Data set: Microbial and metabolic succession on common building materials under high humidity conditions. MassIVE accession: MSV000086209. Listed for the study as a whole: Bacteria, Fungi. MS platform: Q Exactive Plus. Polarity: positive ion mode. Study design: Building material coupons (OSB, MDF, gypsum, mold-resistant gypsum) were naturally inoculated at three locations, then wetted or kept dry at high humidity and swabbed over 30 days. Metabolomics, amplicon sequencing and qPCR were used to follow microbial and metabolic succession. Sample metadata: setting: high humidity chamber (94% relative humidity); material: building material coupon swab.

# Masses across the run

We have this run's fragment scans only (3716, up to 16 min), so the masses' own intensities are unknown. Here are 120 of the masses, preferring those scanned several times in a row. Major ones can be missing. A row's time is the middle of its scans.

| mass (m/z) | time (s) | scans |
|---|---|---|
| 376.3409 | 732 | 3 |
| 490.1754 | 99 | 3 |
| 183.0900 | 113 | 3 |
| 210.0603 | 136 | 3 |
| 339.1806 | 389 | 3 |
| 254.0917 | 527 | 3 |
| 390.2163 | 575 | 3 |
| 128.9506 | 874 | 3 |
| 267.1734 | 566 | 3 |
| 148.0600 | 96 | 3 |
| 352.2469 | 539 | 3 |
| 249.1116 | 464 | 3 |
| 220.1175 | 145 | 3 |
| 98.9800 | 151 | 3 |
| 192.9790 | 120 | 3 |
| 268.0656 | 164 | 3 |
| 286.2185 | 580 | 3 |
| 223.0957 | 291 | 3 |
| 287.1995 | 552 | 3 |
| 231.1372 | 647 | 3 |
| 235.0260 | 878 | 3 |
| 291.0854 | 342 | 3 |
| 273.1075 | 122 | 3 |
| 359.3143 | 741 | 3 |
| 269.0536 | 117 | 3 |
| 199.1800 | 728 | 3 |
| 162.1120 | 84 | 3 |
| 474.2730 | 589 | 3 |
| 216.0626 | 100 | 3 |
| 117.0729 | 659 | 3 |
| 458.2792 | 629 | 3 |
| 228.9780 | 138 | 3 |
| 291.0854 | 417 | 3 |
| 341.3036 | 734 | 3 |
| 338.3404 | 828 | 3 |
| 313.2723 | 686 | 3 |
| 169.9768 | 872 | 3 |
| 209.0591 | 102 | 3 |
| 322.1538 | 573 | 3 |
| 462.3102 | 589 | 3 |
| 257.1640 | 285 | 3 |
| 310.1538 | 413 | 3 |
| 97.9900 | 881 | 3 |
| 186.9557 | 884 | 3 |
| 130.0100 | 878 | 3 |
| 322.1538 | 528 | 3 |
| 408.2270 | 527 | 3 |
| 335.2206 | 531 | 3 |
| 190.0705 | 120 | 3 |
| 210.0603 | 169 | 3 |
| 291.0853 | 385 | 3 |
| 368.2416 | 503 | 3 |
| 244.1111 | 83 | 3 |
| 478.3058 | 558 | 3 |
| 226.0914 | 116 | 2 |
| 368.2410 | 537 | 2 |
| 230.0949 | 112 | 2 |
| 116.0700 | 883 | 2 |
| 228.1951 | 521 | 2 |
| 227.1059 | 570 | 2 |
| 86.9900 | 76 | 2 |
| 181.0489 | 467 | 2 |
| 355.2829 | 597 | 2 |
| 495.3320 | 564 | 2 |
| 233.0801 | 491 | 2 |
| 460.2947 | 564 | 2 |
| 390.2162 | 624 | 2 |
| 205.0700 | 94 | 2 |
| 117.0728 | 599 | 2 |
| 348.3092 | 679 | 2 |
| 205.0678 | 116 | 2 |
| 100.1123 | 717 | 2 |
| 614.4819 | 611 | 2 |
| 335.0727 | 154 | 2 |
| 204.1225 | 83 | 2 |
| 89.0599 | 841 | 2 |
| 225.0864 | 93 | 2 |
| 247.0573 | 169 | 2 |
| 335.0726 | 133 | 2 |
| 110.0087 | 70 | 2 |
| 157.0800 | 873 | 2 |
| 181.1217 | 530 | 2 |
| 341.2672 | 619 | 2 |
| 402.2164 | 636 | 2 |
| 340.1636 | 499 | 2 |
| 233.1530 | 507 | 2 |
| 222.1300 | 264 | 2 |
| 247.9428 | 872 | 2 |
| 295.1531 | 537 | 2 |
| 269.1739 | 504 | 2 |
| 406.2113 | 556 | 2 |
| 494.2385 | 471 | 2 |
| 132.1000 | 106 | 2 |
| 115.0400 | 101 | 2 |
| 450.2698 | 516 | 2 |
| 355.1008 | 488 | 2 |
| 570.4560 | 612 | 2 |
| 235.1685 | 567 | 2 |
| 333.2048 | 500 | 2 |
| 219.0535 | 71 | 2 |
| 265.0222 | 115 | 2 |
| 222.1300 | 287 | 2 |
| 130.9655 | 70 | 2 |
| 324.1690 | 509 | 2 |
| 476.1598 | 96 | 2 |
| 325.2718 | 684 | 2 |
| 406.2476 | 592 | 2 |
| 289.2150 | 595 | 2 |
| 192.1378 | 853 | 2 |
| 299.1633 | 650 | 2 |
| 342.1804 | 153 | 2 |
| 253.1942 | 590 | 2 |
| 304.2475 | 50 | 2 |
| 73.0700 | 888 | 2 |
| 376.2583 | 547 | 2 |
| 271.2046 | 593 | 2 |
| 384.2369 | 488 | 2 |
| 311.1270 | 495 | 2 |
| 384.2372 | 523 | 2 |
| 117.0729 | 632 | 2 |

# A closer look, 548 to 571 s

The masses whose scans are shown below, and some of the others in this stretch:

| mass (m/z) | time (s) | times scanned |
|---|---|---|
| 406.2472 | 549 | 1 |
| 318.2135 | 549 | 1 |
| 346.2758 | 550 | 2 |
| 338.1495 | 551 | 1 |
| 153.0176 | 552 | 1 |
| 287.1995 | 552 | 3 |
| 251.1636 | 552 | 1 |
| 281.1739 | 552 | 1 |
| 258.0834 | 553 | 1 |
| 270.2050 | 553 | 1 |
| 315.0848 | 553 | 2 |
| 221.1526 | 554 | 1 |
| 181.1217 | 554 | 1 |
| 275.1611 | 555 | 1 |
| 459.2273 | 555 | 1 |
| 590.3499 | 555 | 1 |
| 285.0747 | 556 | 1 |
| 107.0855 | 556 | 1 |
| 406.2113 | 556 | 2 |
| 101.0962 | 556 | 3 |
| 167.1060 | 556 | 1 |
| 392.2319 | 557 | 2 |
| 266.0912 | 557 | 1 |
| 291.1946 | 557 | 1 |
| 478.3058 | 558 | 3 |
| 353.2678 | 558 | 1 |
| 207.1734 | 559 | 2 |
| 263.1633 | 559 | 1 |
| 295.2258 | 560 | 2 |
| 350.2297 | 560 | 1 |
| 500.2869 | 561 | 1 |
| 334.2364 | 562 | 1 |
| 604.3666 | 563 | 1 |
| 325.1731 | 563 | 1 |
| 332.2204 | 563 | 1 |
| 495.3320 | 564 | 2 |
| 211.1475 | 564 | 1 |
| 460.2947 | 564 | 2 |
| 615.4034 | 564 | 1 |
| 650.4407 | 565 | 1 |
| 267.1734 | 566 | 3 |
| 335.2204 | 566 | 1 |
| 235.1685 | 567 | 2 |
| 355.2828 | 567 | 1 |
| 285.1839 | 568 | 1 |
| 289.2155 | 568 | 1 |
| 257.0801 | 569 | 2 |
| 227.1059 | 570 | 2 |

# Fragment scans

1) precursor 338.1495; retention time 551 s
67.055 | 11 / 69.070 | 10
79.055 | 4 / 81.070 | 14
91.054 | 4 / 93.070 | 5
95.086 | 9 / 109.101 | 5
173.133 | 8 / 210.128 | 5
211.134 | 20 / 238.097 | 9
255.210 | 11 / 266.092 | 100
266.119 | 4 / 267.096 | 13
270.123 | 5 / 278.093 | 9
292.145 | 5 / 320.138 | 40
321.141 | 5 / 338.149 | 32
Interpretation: Composition C19H20N3O3+; not identified further. Possibly formed in the source.
Peak formulas, by exact mass:
  67.055 C5H7+
  69.070 C5H9+
  79.055 C6H7+
  81.070 C6H9+
  91.054 C7H7+
  93.070 C7H9+
  95.086 C7H11+
  109.101 C8H13+
  173.133 C13H17+
  210.128 C15H16N+
  238.097 C14H12N3O+
  266.092 C15H12N3O2+ (C4H8O lost)
  266.119 C17H16NO2+ (C2H4N2O lost)
  270.123 C15H16N3O2+ (C4H4O lost)
  292.145 C18H18N3O+ (CH2O2 lost)
  320.138 C19H18N3O2+ (H2O lost)
  338.149 C19H20N3O3+ (precursor)

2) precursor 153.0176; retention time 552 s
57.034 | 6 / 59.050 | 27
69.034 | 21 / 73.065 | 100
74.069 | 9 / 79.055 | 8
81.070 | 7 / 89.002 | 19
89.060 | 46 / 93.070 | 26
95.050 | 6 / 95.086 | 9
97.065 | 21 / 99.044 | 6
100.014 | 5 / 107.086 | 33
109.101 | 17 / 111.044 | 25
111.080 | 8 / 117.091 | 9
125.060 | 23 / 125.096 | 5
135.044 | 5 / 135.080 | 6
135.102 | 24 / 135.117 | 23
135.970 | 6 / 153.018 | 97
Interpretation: Tentative composition C7H5O4+. Some main peaks are unassigned, so the spectrum may be mixed.

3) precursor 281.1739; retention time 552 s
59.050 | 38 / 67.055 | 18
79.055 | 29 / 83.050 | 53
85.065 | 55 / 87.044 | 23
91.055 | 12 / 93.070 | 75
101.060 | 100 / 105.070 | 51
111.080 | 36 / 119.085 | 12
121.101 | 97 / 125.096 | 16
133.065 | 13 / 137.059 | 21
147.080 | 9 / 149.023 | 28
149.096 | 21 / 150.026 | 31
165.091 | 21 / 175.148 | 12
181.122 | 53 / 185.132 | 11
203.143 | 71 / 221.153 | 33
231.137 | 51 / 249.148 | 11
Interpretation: Ion C16H25O4+, likely [M+H]+ of C16H24O4; structure open.
Peak formulas, by exact mass:
  59.050 C3H7O+
  67.055 C5H7+
  79.055 C6H7+
  83.050 C5H7O+
  85.065 C5H9O+
  87.044 C4H7O2+
  91.055 C7H7+
  93.070 C7H9+
  101.060 C5H9O2+
  105.070 C8H9+
  111.080 C7H11O+
  119.085 C9H11+
  121.101 C9H13+
  125.096 C8H13O+
  133.065 C9H9O+
  137.059 C8H9O2+
  147.080 C10H11O+
  149.023 C8H5O3+
  149.096 C10H13O+
  165.091 C10H13O2+
  175.148 C13H19+
  181.122 C11H17O2+
  185.132 C14H17+
  203.143 C14H19O+ (C2H6O3 lost)
  221.153 C14H21O2+ (C2H4O2 lost)
  231.137 C15H19O2+
  249.148 C15H21O3+ (CH4O lost)

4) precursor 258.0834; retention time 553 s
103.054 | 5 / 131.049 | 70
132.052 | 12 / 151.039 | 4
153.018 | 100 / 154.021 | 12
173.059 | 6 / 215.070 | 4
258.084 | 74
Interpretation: [M+H]+ of C15H12O4; a weak lead is Pinocembrin, O=C1CC(c2ccccc2)Oc2cc(O)cc(O)c21 or something close to it. What was isolated is the M+1 isotope of that ion.

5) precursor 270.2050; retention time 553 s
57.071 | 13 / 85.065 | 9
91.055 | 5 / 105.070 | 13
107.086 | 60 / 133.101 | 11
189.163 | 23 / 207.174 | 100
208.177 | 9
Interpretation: Ion C15H28NO3+, likely [M+NH4]+ of C15H24O3; structure open.
Peak formulas, by exact mass:
  57.071 C4H9+
  85.065 C5H9O+
  91.055 C7H7+
  105.070 C8H9+
  107.086 C8H11+
  133.101 C10H13+
  189.163 C14H21+
  207.174 C14H23O+ (CH5NO2 lost)

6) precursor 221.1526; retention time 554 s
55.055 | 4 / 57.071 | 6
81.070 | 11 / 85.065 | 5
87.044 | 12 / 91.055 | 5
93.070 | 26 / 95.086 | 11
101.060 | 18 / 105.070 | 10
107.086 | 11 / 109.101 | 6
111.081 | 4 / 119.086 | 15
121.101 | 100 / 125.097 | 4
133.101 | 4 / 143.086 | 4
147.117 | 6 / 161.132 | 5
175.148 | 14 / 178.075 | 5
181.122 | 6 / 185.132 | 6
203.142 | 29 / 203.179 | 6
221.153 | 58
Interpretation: Composition C14H21O2+; not identified further.
Peak formulas, by exact mass:
  55.055 C4H7+
  57.071 C4H9+
  81.070 C6H9+
  85.065 C5H9O+
  87.044 C4H7O2+
  91.055 C7H7+
  93.070 C7H9+
  95.086 C7H11+
  101.060 C5H9O2+
  105.070 C8H9+
  107.086 C8H11+
  109.101 C8H13+
  111.081 C7H11O+
  119.086 C9H11+
  121.101 C9H13+
  125.097 C8H13O+ (C6H8O lost)
  133.101 C10H13+ (C4H8O2 lost)
  143.086 C11H11+
  147.117 C11H15+ (C3H6O2 lost)
  161.132 C12H17+ (C2H4O2 lost)
  175.148 C13H19+ (CH2O2 lost)
  181.122 C11H17O2+ (C3H4 lost)
  185.132 C14H17+ (2 H2O lost)
  203.142 C14H19O+ (H2O lost)
  221.153 C14H21O2+ (precursor)

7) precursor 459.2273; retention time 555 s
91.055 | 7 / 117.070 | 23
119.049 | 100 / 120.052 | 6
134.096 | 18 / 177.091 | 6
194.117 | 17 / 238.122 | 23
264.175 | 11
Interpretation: Ion C28H31N2O4+, likely [M+H]+ of C28H30N2O4; structure open.
Structure candidates for C28H30N2O4 [M+H]+, most likely first:
  CC(=O)OCC(Cc1ccccc1)NC(=O)C(Cc1ccccc1)NC(=O)c1ccc(C)cc1 (in silico): 17%
  none of these: 83%
Peak formulas, by exact mass:
  91.055 C7H7+
  117.070 C9H9+
  119.049 C8H7O+
  134.096 C9H12N+
  177.091 C11H13O2+
  194.117 C11H16NO2+
  238.122 C16H16NO+
  264.175 C19H22N+

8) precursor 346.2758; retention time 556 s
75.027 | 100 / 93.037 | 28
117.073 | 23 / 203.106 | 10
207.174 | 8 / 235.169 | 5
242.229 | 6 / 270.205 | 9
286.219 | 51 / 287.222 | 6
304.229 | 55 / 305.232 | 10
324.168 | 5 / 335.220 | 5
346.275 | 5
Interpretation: Losses from the precursor: C3H6 to 304.229. Candidate ion formulas, none certain: C19H40NO2S+, score 0.20.

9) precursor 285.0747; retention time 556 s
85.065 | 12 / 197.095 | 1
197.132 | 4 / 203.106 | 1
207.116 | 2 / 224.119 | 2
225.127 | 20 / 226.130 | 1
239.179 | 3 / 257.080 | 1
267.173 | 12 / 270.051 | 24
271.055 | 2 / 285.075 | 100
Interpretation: Ion C16H13O5+, likely [M+H]+ of C16H12O5; structure open.

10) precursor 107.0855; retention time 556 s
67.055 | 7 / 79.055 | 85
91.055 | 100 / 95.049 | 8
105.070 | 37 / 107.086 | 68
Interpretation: Composition C8H11+; not identified further.
Structure candidates for C8H12O [M+H-H2O]+, most likely first:
  2,5-dimethylcyclohexa-2,4-dien-1-ol, CC1=CC=C(C)C(O)C1: 7%
  1,5-dimethylcyclohexa-2,4-dien-1-ol, CC1=CC=CC(C)(O)C1: 6%
  1,4-dimethylcyclohexa-2,4-dien-1-ol, CC1=CCC(C)(O)C=C1: 5%
  none of these: 82%
Peak formulas, by exact mass:
  67.055 C5H7+ (C3H4 lost)
  79.055 C6H7+ (C2H4 lost)
  91.055 C7H7+ (CH4 lost)
  107.086 C8H11+ (precursor)

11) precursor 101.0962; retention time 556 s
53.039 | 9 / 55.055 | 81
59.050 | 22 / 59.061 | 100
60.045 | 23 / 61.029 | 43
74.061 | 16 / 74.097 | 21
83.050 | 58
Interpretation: Ion C6H13O+, likely [M+H]+ of C6H12O; structure open. Some main peaks are unassigned, so the spectrum may be mixed.

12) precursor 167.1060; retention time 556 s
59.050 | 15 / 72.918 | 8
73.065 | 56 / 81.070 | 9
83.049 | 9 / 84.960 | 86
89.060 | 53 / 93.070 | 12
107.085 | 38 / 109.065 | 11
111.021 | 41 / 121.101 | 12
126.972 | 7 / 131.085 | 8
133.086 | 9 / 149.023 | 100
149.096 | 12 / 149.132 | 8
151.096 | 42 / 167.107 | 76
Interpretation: Tentative composition C10H15O2+. Possibly formed in the source.

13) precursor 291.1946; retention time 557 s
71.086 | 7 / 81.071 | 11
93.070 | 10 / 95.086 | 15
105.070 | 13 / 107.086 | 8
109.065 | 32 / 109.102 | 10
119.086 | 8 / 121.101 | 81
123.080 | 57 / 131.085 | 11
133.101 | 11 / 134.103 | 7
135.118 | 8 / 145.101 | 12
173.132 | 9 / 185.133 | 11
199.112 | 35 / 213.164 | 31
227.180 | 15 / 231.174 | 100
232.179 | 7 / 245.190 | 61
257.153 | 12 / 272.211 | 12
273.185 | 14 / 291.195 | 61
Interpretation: Composition C18H27O3+; not identified further.
Peak formulas, by exact mass:
  71.086 C5H11+
  81.071 C6H9+
  93.070 C7H9+
  95.086 C7H11+
  105.070 C8H9+
  107.086 C8H11+
  109.065 C7H9O+
  109.102 C8H13+
  119.086 C9H11+
  121.101 C9H13+
  123.080 C8H11O+
  131.085 C10H11+
  133.101 C10H13+
  135.118 C10H15+
  145.101 C11H13+
  173.132 C13H17+
  185.133 C14H17+
  213.164 C16H21+ (C2H6O3 lost)
  227.180 C17H23+ (CH2O2 + H2O lost)
  231.174 C16H23O+ (C2H4O2 lost)
  245.190 C17H25O+ (CH2O2 lost)
  257.153 C17H21O2+
  273.185 C18H25O2+ (H2O lost)
  291.195 C18H27O3+ (precursor)

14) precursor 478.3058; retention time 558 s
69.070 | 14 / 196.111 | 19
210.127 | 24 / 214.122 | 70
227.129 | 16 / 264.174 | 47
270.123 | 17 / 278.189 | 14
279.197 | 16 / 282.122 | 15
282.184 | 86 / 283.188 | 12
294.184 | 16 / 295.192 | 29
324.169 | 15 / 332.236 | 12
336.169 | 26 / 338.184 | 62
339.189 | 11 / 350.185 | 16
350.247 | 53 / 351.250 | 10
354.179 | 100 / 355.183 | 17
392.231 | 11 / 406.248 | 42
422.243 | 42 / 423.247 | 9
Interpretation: Composition C29H40N3O3+; not identified further.
Peak formulas, by exact mass:
  69.070 C5H9+
  196.111 C14H14N+
  210.127 C15H16N+
  214.122 C14H16NO+
  227.129 C15H17NO+•
  264.174 C19H22N+
  270.123 C15H16N3O2+
  278.189 C20H24N+
  279.197 C17H27O3+
  282.122 C16H16N3O2+
  282.184 C19H24NO+
  294.184 C20H24NO+
  295.192 C20H25NO+•
  324.169 C19H22N3O2+
  332.236 C24H30N+
  336.169 C20H22N3O2+
  338.184 C20H24N3O2+
  350.185 C21H24N3O2+
  350.247 C24H32NO+
  406.248 C25H32N3O2+ (C4H8O lost)
  422.243 C25H32N3O3+ (C4H8 lost)

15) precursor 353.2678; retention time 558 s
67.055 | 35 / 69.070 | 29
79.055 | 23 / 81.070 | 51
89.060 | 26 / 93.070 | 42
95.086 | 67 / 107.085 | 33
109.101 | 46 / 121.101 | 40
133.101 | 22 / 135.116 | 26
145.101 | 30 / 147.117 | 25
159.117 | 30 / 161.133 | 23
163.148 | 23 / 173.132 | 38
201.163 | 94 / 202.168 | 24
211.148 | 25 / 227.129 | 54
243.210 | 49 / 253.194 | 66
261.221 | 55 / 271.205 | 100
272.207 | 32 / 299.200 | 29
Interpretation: Probably MG 18:3, C21H36O4, as [M+H]+.
Peak formulas, by exact mass:
  67.055 C5H7+
  69.070 C5H9+
  79.055 C6H7+
  81.070 C6H9+
  93.070 C7H9+
  95.086 C7H11+
  107.085 C8H11+
  109.101 C8H13+
  121.101 C9H13+
  133.101 C10H13+
  135.116 C10H15+
  145.101 C11H13+
  147.117 C11H15+
  159.117 C12H15+
  161.133 C12H17+
  163.148 C12H19+
  173.132 C13H17+
  243.210 C18H27+
  253.194 C19H25+
  261.221 C18H29O+ (C3H8O3 lost)
  271.205 C19H27O+

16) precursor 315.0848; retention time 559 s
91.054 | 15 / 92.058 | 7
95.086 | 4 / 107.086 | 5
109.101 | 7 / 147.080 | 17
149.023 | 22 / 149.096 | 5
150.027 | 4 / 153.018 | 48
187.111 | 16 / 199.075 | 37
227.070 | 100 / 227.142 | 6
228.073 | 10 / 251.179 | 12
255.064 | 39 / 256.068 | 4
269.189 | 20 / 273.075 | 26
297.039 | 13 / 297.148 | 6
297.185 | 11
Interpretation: [M+H]+ of C17H14O6, probably CC(=O)OC1C(=O)c2c(O)cc(O)cc2OC1c1ccccc1.
Structure candidates for C17H14O6 [M+H]+, most likely first:
  CC(=O)OC1C(=O)c2c(O)cc(O)cc2OC1c1ccccc1: 83%
  none of these: 17%
Peak formulas, by exact mass:
  91.054 C7H7+ benzyl/tropylium
  147.080 C10H11O+
  149.023 C8H5O3+
  153.018 C7H5O4+
  199.075 C13H11O2+
  227.070 C14H11O3+ (C3H4O3 lost)
  255.064 C15H11O4+ (*C1C(=O)c2c(O)cc(O)cc2OC1c1ccccc1)
  273.075 C15H13O5+ (C2H2O lost)

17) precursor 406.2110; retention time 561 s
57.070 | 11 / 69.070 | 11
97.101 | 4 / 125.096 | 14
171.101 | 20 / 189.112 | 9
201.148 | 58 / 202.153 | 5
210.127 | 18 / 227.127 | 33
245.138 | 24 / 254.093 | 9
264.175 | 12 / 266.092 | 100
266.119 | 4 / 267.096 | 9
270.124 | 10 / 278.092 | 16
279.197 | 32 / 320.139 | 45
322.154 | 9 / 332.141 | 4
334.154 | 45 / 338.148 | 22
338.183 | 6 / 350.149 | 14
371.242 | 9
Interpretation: Ion C24H28N3O3+, likely [M+H]+ of C24H27N3O3; structure open.
Structure candidates for C24H27N3O3 [M+H]+, most likely first:
  C=CC(C)(C)c1[nH]c2ccc(CC3OC3(C)C)cc2c1C=c1[nH]c(=O)c(=C)[nH]c1=O: 8%
  C=CC(C)(C)c1[nH]c2ccc(CC(O)C(=C)C)cc2c1C=c1[nH]c(=O)c(=C)[nH]c1=O (in silico): 4%
  none of these: 88%
Peak formulas, by exact mass:
  57.070 C4H9+
  69.070 C5H9+
  97.101 C7H13+
  125.096 C8H13O+
  171.101 C9H15O3+
  201.148 C11H21O3+
  210.127 C15H16N+
  227.127 C10H17N3O3+•
  254.093 C14H12N3O2+
  264.175 C19H22N+
  266.092 C15H12N3O2+
  270.124 C15H16N3O2+
  278.092 C16H12N3O2+
  279.197 C20H25N+•
  320.139 C19H18N3O2+ (C5H10O lost)
  322.154 C19H20N3O2+ (C5H8O lost)
  334.154 C20H20N3O2+ (C4H8O lost)
  338.148 C19H20N3O3+ (C5H8 lost)
  350.149 C20H20N3O3+ (C4H8 lost)

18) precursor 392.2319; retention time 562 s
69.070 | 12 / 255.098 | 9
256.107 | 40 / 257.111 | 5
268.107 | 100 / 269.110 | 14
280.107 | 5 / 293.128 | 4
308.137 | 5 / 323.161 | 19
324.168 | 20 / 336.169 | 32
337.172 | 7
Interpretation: Ion C24H30N3O2+, likely [M+H]+ of C24H29N3O2; structure open. Class: Carboxylic acids and derivatives.
Peak formulas, by exact mass:
  69.070 C5H9+
  256.107 C14H14N3O2+
  268.107 C15H14N3O2+
  280.107 C16H14N3O2+
  293.128 C18H17N2O2+ (C6H13N lost)
  323.161 C19H21N3O2+•
  336.169 C20H22N3O2+ (C4H8 lost)

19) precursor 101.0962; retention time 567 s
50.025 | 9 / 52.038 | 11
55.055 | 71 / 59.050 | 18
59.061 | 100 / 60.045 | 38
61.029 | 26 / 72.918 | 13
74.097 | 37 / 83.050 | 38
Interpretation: Ion C6H13O+, likely [M+H]+ of C6H12O; structure open. Some main peaks are unassigned, so the spectrum may be mixed.

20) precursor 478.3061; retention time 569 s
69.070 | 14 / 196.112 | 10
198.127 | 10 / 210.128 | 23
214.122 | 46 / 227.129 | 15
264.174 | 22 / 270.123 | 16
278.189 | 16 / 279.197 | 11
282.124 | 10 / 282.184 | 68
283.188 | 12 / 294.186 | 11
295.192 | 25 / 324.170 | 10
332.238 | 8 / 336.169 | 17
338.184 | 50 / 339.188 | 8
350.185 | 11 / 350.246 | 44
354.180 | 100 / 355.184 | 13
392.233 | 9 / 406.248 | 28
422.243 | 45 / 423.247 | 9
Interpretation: [M+H]+ of C29H39N3O3; a weak lead is 29-hydroxyechinulin, C=CC(C)(C)c1[nH]c2c(CC=C(C)CO)cc(CC=C(C)C)cc2c1CC1NC(=O)C(C)NC1=O or something close to it.
Peak formulas, by exact mass:
  69.070 C5H9+
  196.112 C14H14N+
  198.127 C14H16N+
  210.128 C15H16N+
  214.122 C14H16NO+
  227.129 C15H17NO+•
  264.174 C19H22N+
  270.123 C15H16N3O2+
  278.189 C20H24N+
  279.197 C20H25N+•
  282.124 C16H16N3O2+
  282.184 C19H24NO+
  294.186 C20H24NO+
  295.192 C20H25NO+•
  324.170 C19H22N3O2+
  332.238 C24H30N+
  336.169 C20H22N3O2+
  350.185 C21H24N3O2+
  350.246 C24H32NO+
  354.180 C20H24N3O3+
  392.233 C24H30N3O2+ (C5H10O lost)
  406.248 C25H32N3O2+ (C4H8O lost)
  422.243 C25H32N3O3+ (C4H8 lost)

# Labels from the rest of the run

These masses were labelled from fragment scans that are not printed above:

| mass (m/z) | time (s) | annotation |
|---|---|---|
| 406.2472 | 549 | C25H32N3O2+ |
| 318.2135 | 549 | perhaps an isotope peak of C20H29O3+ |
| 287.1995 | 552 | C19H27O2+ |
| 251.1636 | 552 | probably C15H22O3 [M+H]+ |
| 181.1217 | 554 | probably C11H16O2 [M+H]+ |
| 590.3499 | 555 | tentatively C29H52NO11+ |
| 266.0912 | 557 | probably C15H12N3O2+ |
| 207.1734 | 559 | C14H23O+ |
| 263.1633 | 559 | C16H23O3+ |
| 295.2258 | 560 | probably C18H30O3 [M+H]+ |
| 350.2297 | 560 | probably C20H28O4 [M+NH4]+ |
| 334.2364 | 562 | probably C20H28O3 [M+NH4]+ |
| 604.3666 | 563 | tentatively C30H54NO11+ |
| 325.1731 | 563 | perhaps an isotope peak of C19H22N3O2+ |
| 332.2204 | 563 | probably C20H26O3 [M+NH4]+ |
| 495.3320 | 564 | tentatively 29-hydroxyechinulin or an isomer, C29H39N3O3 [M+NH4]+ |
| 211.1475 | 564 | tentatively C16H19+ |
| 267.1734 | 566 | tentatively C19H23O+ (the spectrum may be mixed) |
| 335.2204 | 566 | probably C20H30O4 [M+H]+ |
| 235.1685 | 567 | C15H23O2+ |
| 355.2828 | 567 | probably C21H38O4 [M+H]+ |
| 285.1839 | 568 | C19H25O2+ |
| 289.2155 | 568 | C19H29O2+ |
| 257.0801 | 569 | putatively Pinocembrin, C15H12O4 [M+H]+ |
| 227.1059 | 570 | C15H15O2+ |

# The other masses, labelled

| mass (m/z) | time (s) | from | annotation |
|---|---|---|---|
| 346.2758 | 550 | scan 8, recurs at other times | unlabelled (perhaps background, or a peak's tail) |
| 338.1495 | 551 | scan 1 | C19H20N3O3+ |
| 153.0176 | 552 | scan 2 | tentatively C7H5O4+ (the spectrum may be mixed) |
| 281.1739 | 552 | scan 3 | probably C16H24O4 [M+H]+ |
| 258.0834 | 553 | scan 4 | perhaps an isotope peak of C15H13O4+ |
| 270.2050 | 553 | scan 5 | probably C15H24O3 [M+NH4]+ |
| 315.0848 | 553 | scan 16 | likely CC(=O)OC1C(=O)c2c(O)cc(O)cc2OC1c1ccccc1, C17H14O6 [M+H]+ |
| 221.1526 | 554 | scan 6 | C14H21O2+ |
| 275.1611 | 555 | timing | probably [M+Na]+ of the molecule that gives 270.2050 (C15H24O3) |
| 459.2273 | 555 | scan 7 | probably C28H30N2O4 [M+H]+ |
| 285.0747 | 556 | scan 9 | probably C16H12O5 [M+H]+ |
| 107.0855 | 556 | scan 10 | C8H11+ |
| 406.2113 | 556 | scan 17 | probably C24H27N3O3 [M+H]+ |
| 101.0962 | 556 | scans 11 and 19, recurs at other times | probably C6H12O [M+H]+ (the spectrum may be mixed) (perhaps background, or a peak's tail) |
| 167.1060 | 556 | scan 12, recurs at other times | tentatively C10H15O2+ (perhaps background, or a peak's tail) |
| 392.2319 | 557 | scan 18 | probably C24H29N3O2 [M+H]+ |
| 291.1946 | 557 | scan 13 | C18H27O3+ |
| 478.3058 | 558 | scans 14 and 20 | tentatively 29-hydroxyechinulin or an isomer, C29H39N3O3 [M+H]+ |
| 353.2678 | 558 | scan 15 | likely MG 18:3, C21H36O4 [M+H]+ |
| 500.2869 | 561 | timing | probably [M+Na]+ of the molecule that gives 478.3058 (tentatively 29-hydroxyechinulin or an isomer) |
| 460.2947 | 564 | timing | probably [M+H-H2O]+ of the molecule that gives 495.3320 (tentatively 29-hydroxyechinulin or an isomer) |
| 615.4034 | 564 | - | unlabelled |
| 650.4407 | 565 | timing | probably [2M+NH4]+ of the molecule that gives 334.2364 (C20H28O3) |

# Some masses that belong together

- At 553 s, 2 masses probably come from one molecule, C15H24O3: 270.2050 [M+NH4]+ and 275.1611 [M+Na]+.
- At 558 s, 2 masses probably come from one molecule, tentatively 29-hydroxyechinulin or an isomer (C29H39N3O3): 478.3058 [M+H]+ and 500.2869 [M+Na]+.
- At 562 s, 2 masses probably come from one molecule, C20H28O3: 334.2364 [M+NH4]+ and 650.4407 [2M+NH4]+.
- At 564 s, 2 masses probably come from one molecule, tentatively 29-hydroxyechinulin or an isomer (C29H39N3O3): 495.3320 [M+NH4]+ and 460.2947 [M+H-H2O]+.